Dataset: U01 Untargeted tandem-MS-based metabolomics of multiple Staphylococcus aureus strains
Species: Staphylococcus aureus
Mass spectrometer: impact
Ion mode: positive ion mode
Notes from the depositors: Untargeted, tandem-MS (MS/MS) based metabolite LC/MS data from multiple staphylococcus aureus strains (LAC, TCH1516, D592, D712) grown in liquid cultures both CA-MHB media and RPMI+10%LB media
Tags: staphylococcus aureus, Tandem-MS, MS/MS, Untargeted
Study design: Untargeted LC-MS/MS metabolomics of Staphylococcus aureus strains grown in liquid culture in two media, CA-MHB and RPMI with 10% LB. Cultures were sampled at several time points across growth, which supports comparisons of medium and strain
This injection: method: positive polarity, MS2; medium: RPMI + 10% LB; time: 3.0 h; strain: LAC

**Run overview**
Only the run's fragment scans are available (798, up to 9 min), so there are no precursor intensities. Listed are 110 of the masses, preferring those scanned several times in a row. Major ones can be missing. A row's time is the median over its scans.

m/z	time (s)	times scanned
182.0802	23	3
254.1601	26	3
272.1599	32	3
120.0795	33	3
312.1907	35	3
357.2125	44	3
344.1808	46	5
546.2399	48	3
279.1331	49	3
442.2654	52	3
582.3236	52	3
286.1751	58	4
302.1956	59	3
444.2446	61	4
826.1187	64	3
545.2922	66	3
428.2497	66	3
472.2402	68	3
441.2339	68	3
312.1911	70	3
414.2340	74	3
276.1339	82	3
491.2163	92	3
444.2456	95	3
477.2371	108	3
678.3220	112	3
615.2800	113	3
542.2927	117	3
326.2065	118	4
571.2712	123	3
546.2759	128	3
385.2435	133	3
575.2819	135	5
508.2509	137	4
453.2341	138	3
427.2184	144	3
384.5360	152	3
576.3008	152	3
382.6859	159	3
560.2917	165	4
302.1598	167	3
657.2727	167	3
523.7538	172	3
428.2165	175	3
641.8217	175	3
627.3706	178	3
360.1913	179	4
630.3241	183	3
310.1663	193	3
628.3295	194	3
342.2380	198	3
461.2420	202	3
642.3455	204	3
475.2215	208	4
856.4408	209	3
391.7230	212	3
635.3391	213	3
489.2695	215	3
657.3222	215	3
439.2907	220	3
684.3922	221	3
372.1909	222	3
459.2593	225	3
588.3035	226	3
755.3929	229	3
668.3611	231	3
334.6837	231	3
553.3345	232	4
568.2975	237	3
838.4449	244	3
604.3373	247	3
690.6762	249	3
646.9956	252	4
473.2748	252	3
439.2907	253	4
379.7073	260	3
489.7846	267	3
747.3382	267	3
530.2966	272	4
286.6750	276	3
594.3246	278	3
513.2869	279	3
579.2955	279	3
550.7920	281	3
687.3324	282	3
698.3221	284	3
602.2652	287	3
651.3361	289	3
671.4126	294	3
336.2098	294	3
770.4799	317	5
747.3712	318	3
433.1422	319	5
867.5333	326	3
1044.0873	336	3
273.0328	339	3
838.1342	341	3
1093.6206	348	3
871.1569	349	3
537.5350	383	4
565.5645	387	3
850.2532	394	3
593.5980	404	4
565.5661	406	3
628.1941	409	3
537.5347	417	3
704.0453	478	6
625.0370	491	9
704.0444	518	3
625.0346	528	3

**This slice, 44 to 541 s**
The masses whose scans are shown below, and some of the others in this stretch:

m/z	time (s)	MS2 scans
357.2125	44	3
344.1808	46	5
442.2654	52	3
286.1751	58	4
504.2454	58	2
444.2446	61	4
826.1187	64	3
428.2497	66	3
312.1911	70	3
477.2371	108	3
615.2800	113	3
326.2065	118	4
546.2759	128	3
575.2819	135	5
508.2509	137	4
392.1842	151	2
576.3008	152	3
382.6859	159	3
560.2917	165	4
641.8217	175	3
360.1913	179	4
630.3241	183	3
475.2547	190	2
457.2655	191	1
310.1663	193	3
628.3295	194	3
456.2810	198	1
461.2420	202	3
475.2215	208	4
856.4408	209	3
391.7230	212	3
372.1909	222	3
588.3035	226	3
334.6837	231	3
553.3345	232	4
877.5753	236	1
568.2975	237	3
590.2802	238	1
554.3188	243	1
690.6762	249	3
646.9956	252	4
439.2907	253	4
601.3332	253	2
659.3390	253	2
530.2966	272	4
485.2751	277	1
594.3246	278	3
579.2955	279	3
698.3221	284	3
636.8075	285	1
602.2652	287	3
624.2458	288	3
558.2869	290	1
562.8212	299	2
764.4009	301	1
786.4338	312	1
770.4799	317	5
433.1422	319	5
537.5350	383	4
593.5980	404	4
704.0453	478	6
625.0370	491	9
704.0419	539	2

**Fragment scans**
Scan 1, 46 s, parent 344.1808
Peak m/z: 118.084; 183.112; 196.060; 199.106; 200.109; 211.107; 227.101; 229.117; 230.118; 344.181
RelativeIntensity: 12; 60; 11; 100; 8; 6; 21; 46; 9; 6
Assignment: Assigned product ions: 229.117 C10H17N2O4+, 227.101 C10H15N2O4+, 199.106 C9H15N2O3+, 183.112 C9H15N2O2+. Likely formula C15H25N3O6 ([M+H]+, ion C15H26N3O6+).
Candidates for C15H25N3O6 [M+H]+, with the chance of each:
Pro-Glu-Val, CC(C)C(NC(=O)C(CCC(=O)O)NC(=O)C1CCCN1)C(=O)O: 20%
not listed: 80%

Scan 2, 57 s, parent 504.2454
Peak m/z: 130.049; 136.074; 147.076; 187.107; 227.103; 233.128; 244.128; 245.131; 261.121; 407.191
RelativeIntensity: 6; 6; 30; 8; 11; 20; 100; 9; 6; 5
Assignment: Fragments: 244.128 C10H18N3O4+, 147.076 C5H11N2O3+. Likely formula C24H33N5O7 ([M+H]+, ion C24H34N5O7+). Likely class: Polypeptides.
Candidates for C24H33N5O7 [M+H]+, with the chance of each:
NC(=O)CCC(NC(=O)C1CCCN1C(=O)C(Cc1ccc(O)cc1)NC(=O)C1CCCN1)C(=O)O (in silico): 23%
not listed: 77%

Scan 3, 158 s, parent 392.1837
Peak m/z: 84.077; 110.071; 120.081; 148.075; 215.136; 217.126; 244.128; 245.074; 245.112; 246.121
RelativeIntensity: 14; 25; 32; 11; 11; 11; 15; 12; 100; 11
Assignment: Low-mass fragments fit 120.081 C8H10N+. Possible markers: 120.081 (phenylalanine immonium). Ranked ion formulas (unconfirmed): C16H30N3O6S+ 0.10.

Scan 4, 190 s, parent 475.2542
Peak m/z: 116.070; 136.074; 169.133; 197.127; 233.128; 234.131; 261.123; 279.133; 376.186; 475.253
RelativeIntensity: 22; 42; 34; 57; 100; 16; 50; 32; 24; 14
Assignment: Peaks explained: 376.186 C19H26N3O5+, 279.133 C14H19N2O4+, 233.128 C13H17N2O2+, 197.127 C10H17N2O2+, 169.133 C9H17N2O+, 136.074 C8H10NO+. Likely formula C24H34N4O6 ([M+H]+, ion C24H35N4O6+). Likely class: Polypeptides.
Candidates for C24H34N4O6 [M+H]+, with the chance of each:
CC(C)C(N)C(=O)N1CCCC1C(=O)NC(Cc1ccc(O)cc1)C(=O)N1CCCC1C(=O)O (in silico): 23%
not listed: 77%

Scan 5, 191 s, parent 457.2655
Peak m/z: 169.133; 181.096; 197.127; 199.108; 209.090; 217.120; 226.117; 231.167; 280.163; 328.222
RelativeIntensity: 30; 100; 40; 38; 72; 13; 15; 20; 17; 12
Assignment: Peaks explained: 280.163 C14H22N3O3+, 231.167 C11H23N2O3+, 209.090 C10H13N2O3+, 197.127 C10H17N2O2+, 181.096 C9H13N2O2+, 169.133 C9H17N2O+. Likely formula C21H36N4O7 ([M+H]+, ion C21H37N4O7+). Likely class: Polypeptides.
Candidates for C21H36N4O7 [M+H]+, with the chance of each:
CC(C)CC(NC(=O)C(NC(=O)C1CCCN1C(=O)C(N)CCC(=O)O)C(C)C)C(=O)O (in silico): 7%
CCC(C)C(NC(=O)C(NC(=O)C1CCCN1C(=O)C(N)CCC(=O)O)C(C)C)C(=O)O (in silico): 4%
not listed: 89%

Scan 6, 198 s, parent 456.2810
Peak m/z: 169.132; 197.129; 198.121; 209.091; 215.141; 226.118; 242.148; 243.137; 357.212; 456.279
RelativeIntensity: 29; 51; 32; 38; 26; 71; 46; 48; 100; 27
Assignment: Assigned product ions: 357.212 C16H29N4O5+, 243.137 C16H19O2+, 226.118 C10H16N3O3+. Ion formula probably C21H38N5O6+.

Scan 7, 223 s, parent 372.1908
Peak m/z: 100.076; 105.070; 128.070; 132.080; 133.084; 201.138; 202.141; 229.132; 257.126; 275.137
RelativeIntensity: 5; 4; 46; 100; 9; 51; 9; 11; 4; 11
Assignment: Peaks explained: 201.138 C13H17N2+, 132.080 C9H10N+, 128.070 C6H10NO2+. Likely formula C20H25N3O4 ([M+H]+, ion C20H26N3O4+). Likely class: Carboxylic acids and derivatives.

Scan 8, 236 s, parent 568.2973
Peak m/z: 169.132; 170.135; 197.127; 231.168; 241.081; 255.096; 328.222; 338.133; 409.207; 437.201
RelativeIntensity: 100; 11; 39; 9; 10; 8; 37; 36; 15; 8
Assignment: Peaks explained: 338.133 C15H20N3O6+, 197.127 C10H17N2O2+, 169.132 C9H17N2O+. Likely formula C26H41N5O9 ([M+H]+, ion C26H42N5O9+). Likely class: Polypeptides.
Candidates for C26H41N5O9 [M+H]+, with the chance of each:
CC(C)CC(NC(=O)C(NC(=O)C1CCCN1C(=O)C(CCC(=O)O)NC(=O)C1CCC(=O)N1)C(C)C)C(=O)O (in silico): 8%
CCC(C)C(NC(=O)C(NC(=O)C1CCCN1C(=O)C(CCC(=O)O)NC(=O)C1CCC(=O)N1)C(C)C)C(=O)O (in silico): 3%
not listed: 89%

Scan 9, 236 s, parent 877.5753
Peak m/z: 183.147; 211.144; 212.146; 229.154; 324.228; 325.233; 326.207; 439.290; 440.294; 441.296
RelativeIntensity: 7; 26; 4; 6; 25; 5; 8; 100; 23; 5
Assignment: Assigned product ions: 229.154 C11H21N2O3+, 211.144 C11H19N2O2+, 183.147 C10H19N2O+. The ion is C44H77N8O10+. Likely class: Polypeptides.

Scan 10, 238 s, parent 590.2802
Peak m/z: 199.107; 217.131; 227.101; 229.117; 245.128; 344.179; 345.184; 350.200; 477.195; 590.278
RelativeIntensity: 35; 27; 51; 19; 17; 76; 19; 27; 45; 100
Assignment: Comes out with scan 8, and the two masses fit one molecule, C26H41N5O9, as [M+H]+ there and [M+Na]+ here. That would make the ion C26H41N5NaO9+.

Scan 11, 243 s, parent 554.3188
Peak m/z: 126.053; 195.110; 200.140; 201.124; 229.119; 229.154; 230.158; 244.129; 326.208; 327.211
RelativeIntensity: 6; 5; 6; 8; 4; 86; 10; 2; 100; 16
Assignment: Assigned product ions: 229.154 C11H21N2O3+, 126.053 C6H8NO2+. Likely formula C26H43N5O8 ([M+H]+, ion C26H44N5O8+). Likely class: Polypeptides.
Candidates for C26H43N5O8 [M+H]+, with the chance of each:
CCC(C)C(NC(=O)C1CCCN1C(=O)C1CCCN1C(=O)C(NC(=O)C(N)CC(=O)O)C(C)CC)C(=O)O (in silico): 8%
CCC(C)C(NC(=O)C(N)CC(=O)O)C(=O)N1CCCC1C(=O)N1CCCC1C(=O)NC(CC(C)C)C(=O)O (in silico): 3%
not listed: 89%

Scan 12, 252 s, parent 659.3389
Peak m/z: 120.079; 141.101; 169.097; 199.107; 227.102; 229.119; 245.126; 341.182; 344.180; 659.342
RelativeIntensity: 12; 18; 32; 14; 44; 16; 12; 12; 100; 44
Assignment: Assigned ions: 344.180 C15H26N3O6+, 245.126 C14H17N2O2+, 199.107 C9H15N2O3+, 169.097 C8H13N2O2+, 141.101 C7H13N2O+, 120.079 C8H10N+. Likely formula C32H46N6O9 ([M+H]+, ion C32H47N6O9+). Likely class: Carboxylic acids and derivatives.
Candidates for C32H46N6O9 [M+H]+, with the chance of each:
CC(N)C(=O)N1CCCC1C(=O)NC(Cc1ccccc1)C(=O)N1CCCC1C(=O)NC(CCC(=O)O)C(=O)NC(C(=O)O)C(C)C (in silico): 23%
not listed: 77%

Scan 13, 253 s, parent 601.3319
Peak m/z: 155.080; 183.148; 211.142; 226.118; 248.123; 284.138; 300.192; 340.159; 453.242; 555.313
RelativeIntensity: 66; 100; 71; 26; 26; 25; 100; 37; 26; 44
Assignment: Peaks explained: 340.159 C14H22N5O5+, 211.142 C11H19N2O2+, 183.148 C10H19N2O+, 155.080 C7H11N2O2+. Likely formula C30H44N6O7 ([M+H]+, ion C30H45N6O7+).

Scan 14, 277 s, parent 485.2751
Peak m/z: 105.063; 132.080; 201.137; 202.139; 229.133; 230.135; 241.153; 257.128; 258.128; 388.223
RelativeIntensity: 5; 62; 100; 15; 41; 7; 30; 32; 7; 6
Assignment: Assigned ions: 229.133 C14H17N2O+, 201.137 C13H17N2+, 132.080 C9H10N+. Likely formula C26H36N4O5 ([M+H]+, ion C26H37N4O5+). Likely class: Carboxylic acids and derivatives.

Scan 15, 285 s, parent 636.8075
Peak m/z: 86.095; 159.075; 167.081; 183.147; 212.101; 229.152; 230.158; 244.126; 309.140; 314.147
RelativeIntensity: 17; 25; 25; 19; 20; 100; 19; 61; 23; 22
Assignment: Low-mass fragments fit 86.095 C5H12N+. Possible markers: 86.095 (leucine or isoleucine immonium).

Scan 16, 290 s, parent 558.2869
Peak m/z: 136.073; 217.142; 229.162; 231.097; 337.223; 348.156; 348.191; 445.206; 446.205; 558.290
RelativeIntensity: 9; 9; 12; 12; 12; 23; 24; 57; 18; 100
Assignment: Likely formula C26H41N5O7 ([M+Na]+, ion C26H41N5NaO7+). Likely class: Polypeptides. This ion alone may not settle the call.

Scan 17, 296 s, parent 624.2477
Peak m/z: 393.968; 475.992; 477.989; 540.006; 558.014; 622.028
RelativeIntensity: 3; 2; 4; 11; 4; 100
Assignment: The ion is C29H39N5NaO7S+. This ion alone may not settle the call. Much of the strong signal is not assigned to this ion.

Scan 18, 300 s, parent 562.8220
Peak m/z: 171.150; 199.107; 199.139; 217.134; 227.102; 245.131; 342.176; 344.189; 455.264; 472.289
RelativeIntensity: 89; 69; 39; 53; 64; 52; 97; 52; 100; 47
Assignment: No annotation.

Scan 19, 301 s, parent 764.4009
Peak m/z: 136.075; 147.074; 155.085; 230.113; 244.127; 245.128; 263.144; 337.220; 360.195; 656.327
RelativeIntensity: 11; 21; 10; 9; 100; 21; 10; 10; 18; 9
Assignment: Low-mass fragments fit 155.085 C12H11+, 147.074 C5H11N2O3+.

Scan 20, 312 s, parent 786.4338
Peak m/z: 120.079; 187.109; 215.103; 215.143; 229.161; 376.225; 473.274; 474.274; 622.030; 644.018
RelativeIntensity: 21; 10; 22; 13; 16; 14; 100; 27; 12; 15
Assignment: Unknown.

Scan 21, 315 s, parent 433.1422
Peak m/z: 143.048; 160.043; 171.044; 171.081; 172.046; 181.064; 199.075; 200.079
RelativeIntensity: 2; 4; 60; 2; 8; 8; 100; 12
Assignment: Likely CCOc1ccc2ccccc2c1C(=O)NC(C(=O)O)C1NC(C(=O)O)C(C)(C)S1 (C21H24N2O6S, [M+H]+).
Candidates for C21H24N2O6S [M+H]+, with the chance of each:
CCOc1ccc2ccccc2c1C(=O)NC(C(=O)O)C1NC(C(=O)O)C(C)(C)S1: 70%
not listed: 30%

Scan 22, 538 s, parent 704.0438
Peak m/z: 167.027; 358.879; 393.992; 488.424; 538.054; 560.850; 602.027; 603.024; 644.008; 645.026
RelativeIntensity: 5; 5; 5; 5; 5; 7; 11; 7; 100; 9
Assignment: Formula only (level 4): ion C25H29BrFKNO14+; adduct uncertain.

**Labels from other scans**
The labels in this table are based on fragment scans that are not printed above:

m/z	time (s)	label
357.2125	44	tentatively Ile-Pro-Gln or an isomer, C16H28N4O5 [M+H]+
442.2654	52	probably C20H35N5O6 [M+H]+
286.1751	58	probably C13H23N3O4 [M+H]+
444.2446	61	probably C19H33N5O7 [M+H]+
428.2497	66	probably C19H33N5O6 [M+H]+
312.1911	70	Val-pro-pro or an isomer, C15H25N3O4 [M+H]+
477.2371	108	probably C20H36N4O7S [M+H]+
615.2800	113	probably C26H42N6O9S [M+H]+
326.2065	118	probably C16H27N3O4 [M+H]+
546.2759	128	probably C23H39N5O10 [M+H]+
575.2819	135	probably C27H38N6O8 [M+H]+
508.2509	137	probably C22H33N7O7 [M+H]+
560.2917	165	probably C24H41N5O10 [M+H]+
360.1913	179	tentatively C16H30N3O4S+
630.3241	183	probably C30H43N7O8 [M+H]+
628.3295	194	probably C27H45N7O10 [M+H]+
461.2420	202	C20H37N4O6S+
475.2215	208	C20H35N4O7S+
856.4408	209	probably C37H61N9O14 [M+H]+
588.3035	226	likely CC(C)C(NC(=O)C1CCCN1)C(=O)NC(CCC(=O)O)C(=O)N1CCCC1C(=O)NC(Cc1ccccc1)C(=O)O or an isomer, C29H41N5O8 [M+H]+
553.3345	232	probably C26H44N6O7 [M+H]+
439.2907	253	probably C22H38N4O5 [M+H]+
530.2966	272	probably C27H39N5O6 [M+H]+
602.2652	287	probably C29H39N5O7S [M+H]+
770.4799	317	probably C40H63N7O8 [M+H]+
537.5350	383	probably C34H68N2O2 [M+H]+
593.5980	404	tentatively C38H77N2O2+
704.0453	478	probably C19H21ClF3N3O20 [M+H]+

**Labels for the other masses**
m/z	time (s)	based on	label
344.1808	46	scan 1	probably C15H25N3O6 [M+H]+
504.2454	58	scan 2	probably C24H33N5O7 [M+H]+
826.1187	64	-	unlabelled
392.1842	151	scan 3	unlabelled
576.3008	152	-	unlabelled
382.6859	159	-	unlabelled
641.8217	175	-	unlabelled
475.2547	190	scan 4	probably C24H34N4O6 [M+H]+
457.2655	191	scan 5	probably C21H36N4O7 [M+H]+
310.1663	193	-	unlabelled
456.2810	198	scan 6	tentatively C21H38N5O6+
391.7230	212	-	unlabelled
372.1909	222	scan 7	probably C20H25N3O4 [M+H]+
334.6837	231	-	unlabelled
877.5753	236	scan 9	C44H77N8O10+
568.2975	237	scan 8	probably C26H41N5O9 [M+H]+
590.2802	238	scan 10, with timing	probably [M+Na]+ of the molecule that gives 568.2975 (C26H41N5O9)
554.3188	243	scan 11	probably C26H43N5O8 [M+H]+
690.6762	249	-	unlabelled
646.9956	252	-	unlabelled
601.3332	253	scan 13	probably C30H44N6O7 [M+H]+
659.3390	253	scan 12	probably C32H46N6O9 [M+H]+
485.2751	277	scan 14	probably C26H36N4O5 [M+H]+
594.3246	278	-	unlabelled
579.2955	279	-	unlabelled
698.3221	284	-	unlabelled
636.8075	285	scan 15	unlabelled
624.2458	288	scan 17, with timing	probably [M+Na]+ of the molecule that gives 602.2652 (C29H39N5O7S)
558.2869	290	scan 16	probably C26H41N5O7 [M+Na]+
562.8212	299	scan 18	unlabelled
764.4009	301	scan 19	unlabelled
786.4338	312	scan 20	unlabelled
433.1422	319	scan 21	likely CCOc1ccc2ccccc2c1C(=O)NC(C(=O)O)C1NC(C(=O)O)C(C)(C)S1, C21H24N2O6S [M+H]+
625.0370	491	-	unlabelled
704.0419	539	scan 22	C25H29BrFKNO14+

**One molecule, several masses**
- At 237 s, 2 masses probably come from one molecule, C26H41N5O9: 568.2975 [M+H]+ and 590.2802 [M+Na]+.
- At 287 s, 2 masses probably come from one molecule, C29H39N5O7S: 602.2652 [M+H]+ and 624.2458 [M+Na]+.